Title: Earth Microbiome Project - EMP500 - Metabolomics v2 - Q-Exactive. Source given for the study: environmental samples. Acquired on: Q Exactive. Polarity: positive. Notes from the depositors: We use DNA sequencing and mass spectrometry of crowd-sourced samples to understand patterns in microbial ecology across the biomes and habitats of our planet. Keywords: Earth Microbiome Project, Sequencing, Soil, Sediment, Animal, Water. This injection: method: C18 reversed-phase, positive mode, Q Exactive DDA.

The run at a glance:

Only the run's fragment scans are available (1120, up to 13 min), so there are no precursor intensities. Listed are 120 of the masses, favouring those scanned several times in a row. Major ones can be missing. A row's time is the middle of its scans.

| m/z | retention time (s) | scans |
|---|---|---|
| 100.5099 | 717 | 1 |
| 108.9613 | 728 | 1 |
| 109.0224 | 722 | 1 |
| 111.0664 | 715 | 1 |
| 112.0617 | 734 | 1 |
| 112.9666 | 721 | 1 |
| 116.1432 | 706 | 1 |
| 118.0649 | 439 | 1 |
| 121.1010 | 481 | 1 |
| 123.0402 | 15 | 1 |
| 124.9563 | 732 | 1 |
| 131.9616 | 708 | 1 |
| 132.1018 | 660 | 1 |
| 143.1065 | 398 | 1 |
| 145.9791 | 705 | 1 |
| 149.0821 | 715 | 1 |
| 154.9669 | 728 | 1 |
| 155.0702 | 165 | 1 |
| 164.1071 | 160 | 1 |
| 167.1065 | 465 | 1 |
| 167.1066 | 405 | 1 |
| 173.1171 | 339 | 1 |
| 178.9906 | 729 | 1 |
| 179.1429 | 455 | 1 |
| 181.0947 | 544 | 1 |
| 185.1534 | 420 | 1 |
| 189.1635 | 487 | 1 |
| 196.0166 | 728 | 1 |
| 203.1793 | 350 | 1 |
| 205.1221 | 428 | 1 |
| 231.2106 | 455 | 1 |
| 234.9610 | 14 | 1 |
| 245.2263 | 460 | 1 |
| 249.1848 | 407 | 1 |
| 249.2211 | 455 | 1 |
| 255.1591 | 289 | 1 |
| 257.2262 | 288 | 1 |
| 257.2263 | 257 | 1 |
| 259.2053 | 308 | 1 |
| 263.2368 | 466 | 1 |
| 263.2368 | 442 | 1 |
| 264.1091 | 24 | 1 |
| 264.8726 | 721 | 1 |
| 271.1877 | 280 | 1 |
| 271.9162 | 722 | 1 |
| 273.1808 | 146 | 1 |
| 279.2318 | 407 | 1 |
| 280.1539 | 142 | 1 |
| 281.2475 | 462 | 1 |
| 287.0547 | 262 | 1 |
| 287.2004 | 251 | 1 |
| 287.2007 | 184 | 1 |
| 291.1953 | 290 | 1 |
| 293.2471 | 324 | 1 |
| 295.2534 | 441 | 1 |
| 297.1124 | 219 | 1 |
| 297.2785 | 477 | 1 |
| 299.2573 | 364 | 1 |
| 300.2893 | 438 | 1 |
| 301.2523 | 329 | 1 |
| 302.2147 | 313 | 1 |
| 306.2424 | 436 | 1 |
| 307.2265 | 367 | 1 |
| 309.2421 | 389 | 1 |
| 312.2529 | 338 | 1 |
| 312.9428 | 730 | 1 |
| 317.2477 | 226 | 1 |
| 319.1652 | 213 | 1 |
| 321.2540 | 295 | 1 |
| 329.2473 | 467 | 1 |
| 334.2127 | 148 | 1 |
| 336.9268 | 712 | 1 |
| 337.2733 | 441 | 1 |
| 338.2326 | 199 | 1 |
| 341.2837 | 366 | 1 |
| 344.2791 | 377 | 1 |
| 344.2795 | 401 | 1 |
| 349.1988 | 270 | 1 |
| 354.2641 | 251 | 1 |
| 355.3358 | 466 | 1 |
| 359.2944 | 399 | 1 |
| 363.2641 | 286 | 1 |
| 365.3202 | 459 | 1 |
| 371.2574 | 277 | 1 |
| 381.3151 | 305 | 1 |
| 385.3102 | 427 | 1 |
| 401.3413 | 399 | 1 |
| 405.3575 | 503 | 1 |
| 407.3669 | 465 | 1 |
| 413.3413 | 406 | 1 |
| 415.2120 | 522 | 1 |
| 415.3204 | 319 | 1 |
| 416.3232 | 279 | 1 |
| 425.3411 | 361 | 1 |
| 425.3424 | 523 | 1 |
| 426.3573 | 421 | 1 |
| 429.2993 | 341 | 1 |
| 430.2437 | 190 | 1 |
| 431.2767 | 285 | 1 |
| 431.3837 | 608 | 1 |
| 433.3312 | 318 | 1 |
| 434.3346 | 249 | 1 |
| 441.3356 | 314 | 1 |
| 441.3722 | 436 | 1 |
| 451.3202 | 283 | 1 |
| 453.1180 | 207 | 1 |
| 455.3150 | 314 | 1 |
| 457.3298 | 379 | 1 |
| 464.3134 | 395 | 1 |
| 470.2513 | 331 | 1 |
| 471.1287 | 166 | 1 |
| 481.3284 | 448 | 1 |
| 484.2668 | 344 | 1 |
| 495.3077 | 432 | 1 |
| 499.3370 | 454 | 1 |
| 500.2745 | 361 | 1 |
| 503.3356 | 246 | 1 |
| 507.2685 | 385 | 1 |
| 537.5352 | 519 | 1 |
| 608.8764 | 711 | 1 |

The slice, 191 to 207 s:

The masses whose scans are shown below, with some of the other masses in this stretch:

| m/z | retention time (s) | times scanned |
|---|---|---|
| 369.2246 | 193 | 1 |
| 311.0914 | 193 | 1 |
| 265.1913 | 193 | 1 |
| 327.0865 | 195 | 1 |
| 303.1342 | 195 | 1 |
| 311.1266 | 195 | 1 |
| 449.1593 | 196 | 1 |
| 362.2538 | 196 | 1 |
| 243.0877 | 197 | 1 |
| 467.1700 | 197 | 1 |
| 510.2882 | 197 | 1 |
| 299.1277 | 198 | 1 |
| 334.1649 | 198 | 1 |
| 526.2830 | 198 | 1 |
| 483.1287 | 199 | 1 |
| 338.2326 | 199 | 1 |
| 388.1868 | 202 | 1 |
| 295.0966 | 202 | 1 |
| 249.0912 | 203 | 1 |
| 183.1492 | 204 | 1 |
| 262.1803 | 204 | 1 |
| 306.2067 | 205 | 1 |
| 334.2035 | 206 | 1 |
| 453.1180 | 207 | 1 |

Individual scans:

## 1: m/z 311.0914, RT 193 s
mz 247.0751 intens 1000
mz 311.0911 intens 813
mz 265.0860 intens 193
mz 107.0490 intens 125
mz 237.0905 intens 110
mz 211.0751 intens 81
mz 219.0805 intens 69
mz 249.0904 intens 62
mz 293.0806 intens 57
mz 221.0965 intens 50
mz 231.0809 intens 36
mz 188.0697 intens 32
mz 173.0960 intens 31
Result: Likely formula C18H14O5 ([M+H]+, ion C18H15O5+).
Annotated peaks: 107.0490 = C7H7O+; 211.0751 = C14H11O2+; 219.0805 = C16H11O+ (loss of C2H4O4); 221.0965 = C16H13O+ (loss of C2H2O4); 237.0905 = C16H13O2+ (loss of C2H2O3); 247.0751 = C17H11O2+ (loss of CH2O2 + H2O); 249.0904 = C17H13O2+ (loss of CH2O3); 265.0860 = C17H13O3+ (loss of CH2O2); 293.0806 = C18H13O4+ (loss of H2O); 311.0911 = precursor

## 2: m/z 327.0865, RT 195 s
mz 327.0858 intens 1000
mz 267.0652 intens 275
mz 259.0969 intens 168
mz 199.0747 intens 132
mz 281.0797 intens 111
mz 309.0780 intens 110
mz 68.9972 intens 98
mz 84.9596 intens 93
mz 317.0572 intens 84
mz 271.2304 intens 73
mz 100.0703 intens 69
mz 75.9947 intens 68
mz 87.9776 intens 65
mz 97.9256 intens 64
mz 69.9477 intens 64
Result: Tentative composition C18H15O6+.
Annotated peaks: 68.9972 = C3HO2+; 199.0747 = C13H11O2+; 267.0652 = C16H11O4+ (loss of C2H4O2); 281.0797 = C17H13O4+ (loss of CH2O2); 327.0858 = precursor

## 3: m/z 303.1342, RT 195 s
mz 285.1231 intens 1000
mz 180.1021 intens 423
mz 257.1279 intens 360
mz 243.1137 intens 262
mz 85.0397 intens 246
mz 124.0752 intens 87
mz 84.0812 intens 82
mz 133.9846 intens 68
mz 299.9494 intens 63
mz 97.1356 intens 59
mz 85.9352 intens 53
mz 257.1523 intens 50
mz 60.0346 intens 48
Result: Tentative composition C16H19N2O4+.
Annotated peaks: 84.0812 = C5H10N+; 85.0397 = C3H5N2O+; 124.0752 = C7H10NO+; 180.1021 = C10H14NO2+; 257.1279 = C15H17N2O2+ (loss of CH2O2); 285.1231 = C16H17N2O3+ (loss of H2O)

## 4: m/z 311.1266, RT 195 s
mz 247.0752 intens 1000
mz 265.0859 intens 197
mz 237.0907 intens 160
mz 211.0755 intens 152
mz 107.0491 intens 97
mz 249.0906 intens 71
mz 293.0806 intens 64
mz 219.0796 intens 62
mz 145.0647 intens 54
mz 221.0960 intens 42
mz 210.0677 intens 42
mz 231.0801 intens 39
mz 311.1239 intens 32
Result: Composition C19H19O4+; not identified further.
Annotated peaks: 107.0491 = C7H7O+; 145.0647 = C10H9O+; 211.0755 = C14H11O2+; 219.0796 = C16H11O+ (loss of C3H8O3); 221.0960 = C16H13O+ (loss of C3H6O3); 237.0907 = C16H13O2+ (loss of C3H6O2); 247.0752 = C17H11O2+; 249.0906 = C17H13O2+ (loss of C2H6O2); 265.0859 = C17H13O3+ (loss of C2H6O); 311.1239 = precursor
Possible structures for C19H18O4 [M+H]+ (probability): 25% CCOC(=O)C=Cc1ccc(C=Cc2ccc(O)c(O)c2)cc1; 4% O=C1Cc2ccc(O)c(c2)-c2cc(ccc2O)CCCC2OC12; 71% none of these

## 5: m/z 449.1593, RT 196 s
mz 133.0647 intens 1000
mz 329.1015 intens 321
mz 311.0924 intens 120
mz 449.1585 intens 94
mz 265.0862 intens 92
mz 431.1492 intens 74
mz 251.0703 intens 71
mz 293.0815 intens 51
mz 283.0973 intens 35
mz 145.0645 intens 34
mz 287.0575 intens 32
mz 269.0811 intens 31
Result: Tentative composition C26H25O7+. Another ion of the same compound would help confirm this.
Annotated peaks: 133.0647 = C9H9O+; 251.0703 = C16H11O3+; 265.0862 = C17H13O3+; 293.0815 = C18H13O4+; 329.1015 = C18H17O6+; 431.1492 = C26H23O6+ (loss of H2O); 449.1585 = precursor

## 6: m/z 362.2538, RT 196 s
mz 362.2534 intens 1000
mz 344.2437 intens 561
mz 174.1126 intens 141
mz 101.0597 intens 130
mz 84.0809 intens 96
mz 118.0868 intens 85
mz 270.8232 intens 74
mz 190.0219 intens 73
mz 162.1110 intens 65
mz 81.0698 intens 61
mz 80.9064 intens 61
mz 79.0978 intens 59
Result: Tentative composition C18H36NO6+.
Annotated peaks: 81.0698 = C6H9+; 84.0809 = C5H10N+; 101.0597 = C5H9O2+; 118.0868 = C5H12NO2+; 174.1126 = C8H16NO3+; 344.2437 = C18H34NO5+ (loss of H2O); 362.2534 = precursor
Possible structures for C18H35NO6 [M+H]+ (probability): 38% Broussonetine F, O=C(CCCCO)CCCCCCCC(O)C1NC(CO)C(O)C1O; 5% Broussonetine E, O=C(CCCO)CCCCCCCCC(O)C1NC(CO)C(O)C1O; 57% none of these

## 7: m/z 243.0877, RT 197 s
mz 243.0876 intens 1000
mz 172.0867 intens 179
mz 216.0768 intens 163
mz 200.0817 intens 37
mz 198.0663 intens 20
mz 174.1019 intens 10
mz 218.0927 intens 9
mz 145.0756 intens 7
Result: C12H10N4O2, seen as [M+H]+; assigned to lumichrome, Cc1cc2nc3[nH]c(=O)[nH]c(=O)c3nc2cc1C. Class: Pteridines and derivatives.
Annotated peaks: 172.0867 = C10H10N3+ (loss of C2HNO2); 198.0663 = C11H8N3O+ (loss of CH3NO); 200.0817 = C11H10N3O+ (loss of HNCO); 216.0768 = C11H10N3O2+ (loss of HCN); 243.0876 = precursor
Possible structures for C12H10N4O2 [M+H]+ (probability): 95% lumichrome, Cc1cc2nc3[nH]c(=O)[nH]c(=O)c3nc2cc1C; 5% none of these

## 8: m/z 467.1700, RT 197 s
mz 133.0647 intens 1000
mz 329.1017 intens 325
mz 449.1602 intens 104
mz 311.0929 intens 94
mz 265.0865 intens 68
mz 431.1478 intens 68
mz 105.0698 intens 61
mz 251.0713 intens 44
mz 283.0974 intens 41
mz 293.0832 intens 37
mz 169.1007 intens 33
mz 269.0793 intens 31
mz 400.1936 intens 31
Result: Tentative composition C26H27O8+. Another ion of the same compound would help confirm this.
Annotated peaks: 105.0698 = C8H9+; 133.0647 = C9H9O+; 265.0865 = C17H13O3+; 329.1017 = C18H17O6+; 431.1478 = C26H23O6+ (loss of 2 H2O); 449.1602 = C26H25O7+ (loss of H2O)

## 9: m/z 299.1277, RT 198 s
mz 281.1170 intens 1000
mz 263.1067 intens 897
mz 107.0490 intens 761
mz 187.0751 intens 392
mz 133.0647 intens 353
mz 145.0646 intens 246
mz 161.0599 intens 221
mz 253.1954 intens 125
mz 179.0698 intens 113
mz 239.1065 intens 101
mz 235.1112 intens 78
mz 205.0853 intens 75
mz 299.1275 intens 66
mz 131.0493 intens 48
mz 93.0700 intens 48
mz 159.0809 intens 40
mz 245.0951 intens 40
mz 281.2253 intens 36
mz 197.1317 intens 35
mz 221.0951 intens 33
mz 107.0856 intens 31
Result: Enterolactone, C18H18O4, [M+H]+, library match (level 2). SMILES O=C1OCC(Cc2cccc(O)c2)C1Cc1cccc(O)c1. (Furanoid lignans).
Annotated peaks: 107.0490 = C7H7O+; 133.0647 = C9H9O+; 145.0646 = C10H9O+; 159.0809 = C11H11O+; 161.0599 = C10H9O2+; 179.0698 = C10H11O3+; 187.0751 = C12H11O2+; 205.0853 = C12H13O3+ (loss of C6H6O); 235.1112 = C17H15O+ (loss of CH2O2 + H2O); 239.1065 = C16H15O2+ (loss of C2H4O2); 263.1067 = C18H15O2+ (loss of 2 H2O); 281.1170 = C18H17O3+ (loss of H2O); 299.1275 = precursor

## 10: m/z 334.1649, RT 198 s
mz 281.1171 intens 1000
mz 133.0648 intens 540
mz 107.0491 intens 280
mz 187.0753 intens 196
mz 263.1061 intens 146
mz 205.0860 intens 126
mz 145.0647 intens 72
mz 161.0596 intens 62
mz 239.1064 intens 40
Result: Composition C18H24NO5+; not identified further.
Annotated peaks: 107.0491 = C7H7O+; 133.0648 = C9H9O+; 145.0647 = C10H9O+; 161.0596 = C10H9O2+; 187.0753 = C12H11O2+; 205.0860 = C12H13O3+; 263.1061 = C18H15O2+; 281.1171 = C18H17O3+ (loss of 2 H2O + NH3)

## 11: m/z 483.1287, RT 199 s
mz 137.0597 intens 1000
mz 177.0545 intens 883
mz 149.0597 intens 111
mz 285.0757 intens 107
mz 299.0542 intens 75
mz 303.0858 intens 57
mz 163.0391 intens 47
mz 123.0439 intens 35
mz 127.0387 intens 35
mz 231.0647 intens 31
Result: Likely formula C25H22O10 ([M+H]+, ion C25H23O10+).
Annotated peaks: 137.0597 = C8H9O2+; 149.0597 = C9H9O2+; 163.0391 = C9H7O3+; 177.0545 = C10H9O3+; 285.0757 = C16H13O5+; 299.0542 = C16H11O6+; 303.0858 = C16H15O6+

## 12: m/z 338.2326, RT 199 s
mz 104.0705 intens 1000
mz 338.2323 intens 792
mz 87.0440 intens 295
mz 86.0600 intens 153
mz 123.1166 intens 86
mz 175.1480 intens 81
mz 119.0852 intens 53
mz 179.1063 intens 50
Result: Composition C19H32NO4+; not identified further.
Annotated peaks: 86.0600 = C4H8NO+; 87.0440 = C4H7O2+; 104.0705 = C4H10NO2+; 119.0852 = C9H11+; 123.1166 = C9H15+; 175.1480 = C13H19+; 179.1063 = C11H15O2+; 338.2323 = precursor

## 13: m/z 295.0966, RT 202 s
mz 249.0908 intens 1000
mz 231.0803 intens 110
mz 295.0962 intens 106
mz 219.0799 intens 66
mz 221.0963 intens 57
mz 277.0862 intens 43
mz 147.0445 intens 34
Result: Composition C18H15O4+; not identified further.
Annotated peaks: 219.0799 = C16H11O+ (loss of C2H4O3); 221.0963 = C16H13O+ (loss of C2H2O3); 231.0803 = C17H11O+ (loss of CH2O2 + H2O); 249.0908 = C17H13O2+ (loss of CH2O2); 277.0862 = C18H13O3+ (loss of H2O); 295.0962 = precursor

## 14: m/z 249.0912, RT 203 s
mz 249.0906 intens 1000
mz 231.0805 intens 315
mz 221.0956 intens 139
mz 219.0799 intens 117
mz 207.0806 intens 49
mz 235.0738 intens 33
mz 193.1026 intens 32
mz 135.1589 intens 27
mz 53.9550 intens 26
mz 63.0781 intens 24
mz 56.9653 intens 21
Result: Composition C17H13O2+; not identified further.
Annotated peaks: 207.0806 = C15H11O+ (loss of C2H2O); 219.0799 = C16H11O+ (loss of CH2O); 221.0956 = C16H13O+ (loss of CO); 231.0805 = C17H11O+ (loss of H2O); 249.0906 = precursor

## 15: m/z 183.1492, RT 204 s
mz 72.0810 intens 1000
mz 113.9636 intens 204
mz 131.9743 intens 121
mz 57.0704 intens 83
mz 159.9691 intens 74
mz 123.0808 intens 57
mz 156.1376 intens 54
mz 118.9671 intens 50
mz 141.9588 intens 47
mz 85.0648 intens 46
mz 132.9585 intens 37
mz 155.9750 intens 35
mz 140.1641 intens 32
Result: Likely formula C10H18N2O ([M+H]+, ion C10H19N2O+).
Annotated peaks: 57.0704 = C4H9+; 72.0810 = C4H10N+; 85.0648 = C5H9O+ (loss of C5H10N2); 123.0808 = C8H11O+ (loss of C2H8N2); 156.1376 = C9H18NO+ (loss of HCN)

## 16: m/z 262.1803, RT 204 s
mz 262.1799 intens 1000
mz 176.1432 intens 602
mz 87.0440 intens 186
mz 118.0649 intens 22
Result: Composition C16H24NO2+; not identified further.
Annotated peaks: 87.0440 = C4H7O2+; 176.1432 = C12H18N+ (loss of C4H6O2); 262.1799 = precursor

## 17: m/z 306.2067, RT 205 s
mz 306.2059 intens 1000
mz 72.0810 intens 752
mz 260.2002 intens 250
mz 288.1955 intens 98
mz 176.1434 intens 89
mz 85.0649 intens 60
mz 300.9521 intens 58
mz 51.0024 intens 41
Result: Tentative composition C18H28NO3+.
Annotated peaks: 72.0810 = C4H10N+; 85.0649 = C5H9O+; 176.1434 = C12H18N+; 260.2002 = C17H26NO+ (loss of CH2O2); 288.1955 = C18H26NO2+ (loss of H2O); 306.2059 = precursor

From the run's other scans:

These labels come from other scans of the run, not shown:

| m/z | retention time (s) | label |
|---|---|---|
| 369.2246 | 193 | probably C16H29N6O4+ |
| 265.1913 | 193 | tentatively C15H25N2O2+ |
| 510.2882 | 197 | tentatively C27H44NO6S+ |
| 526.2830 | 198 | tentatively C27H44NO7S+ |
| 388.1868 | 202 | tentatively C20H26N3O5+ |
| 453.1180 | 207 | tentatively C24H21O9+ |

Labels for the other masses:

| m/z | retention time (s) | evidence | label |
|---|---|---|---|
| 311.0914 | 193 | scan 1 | probably C18H14O5 [M+H]+ |
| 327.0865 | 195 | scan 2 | tentatively C18H15O6+ |
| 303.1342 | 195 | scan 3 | tentatively C16H19N2O4+ |
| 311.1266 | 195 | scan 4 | C19H19O4+ |
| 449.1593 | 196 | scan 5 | tentatively C26H25O7+ |
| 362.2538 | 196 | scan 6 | tentatively C18H36NO6+ |
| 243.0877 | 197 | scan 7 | lumichrome, C12H10N4O2 [M+H]+ |
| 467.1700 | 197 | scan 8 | tentatively C26H27O8+ |
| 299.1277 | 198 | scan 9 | putatively Enterolactone, C18H18O4 [M+H]+ |
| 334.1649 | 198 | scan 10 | C18H24NO5+ |
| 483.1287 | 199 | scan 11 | probably C25H22O10 [M+H]+ |
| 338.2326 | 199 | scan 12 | C19H32NO4+ |
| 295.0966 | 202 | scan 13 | C18H15O4+ |
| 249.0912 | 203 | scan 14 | C17H13O2+ |
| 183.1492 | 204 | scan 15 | probably C10H18N2O [M+H]+ |
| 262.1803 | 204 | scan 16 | C16H24NO2+ |
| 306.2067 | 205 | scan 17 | tentatively C18H28NO3+ |
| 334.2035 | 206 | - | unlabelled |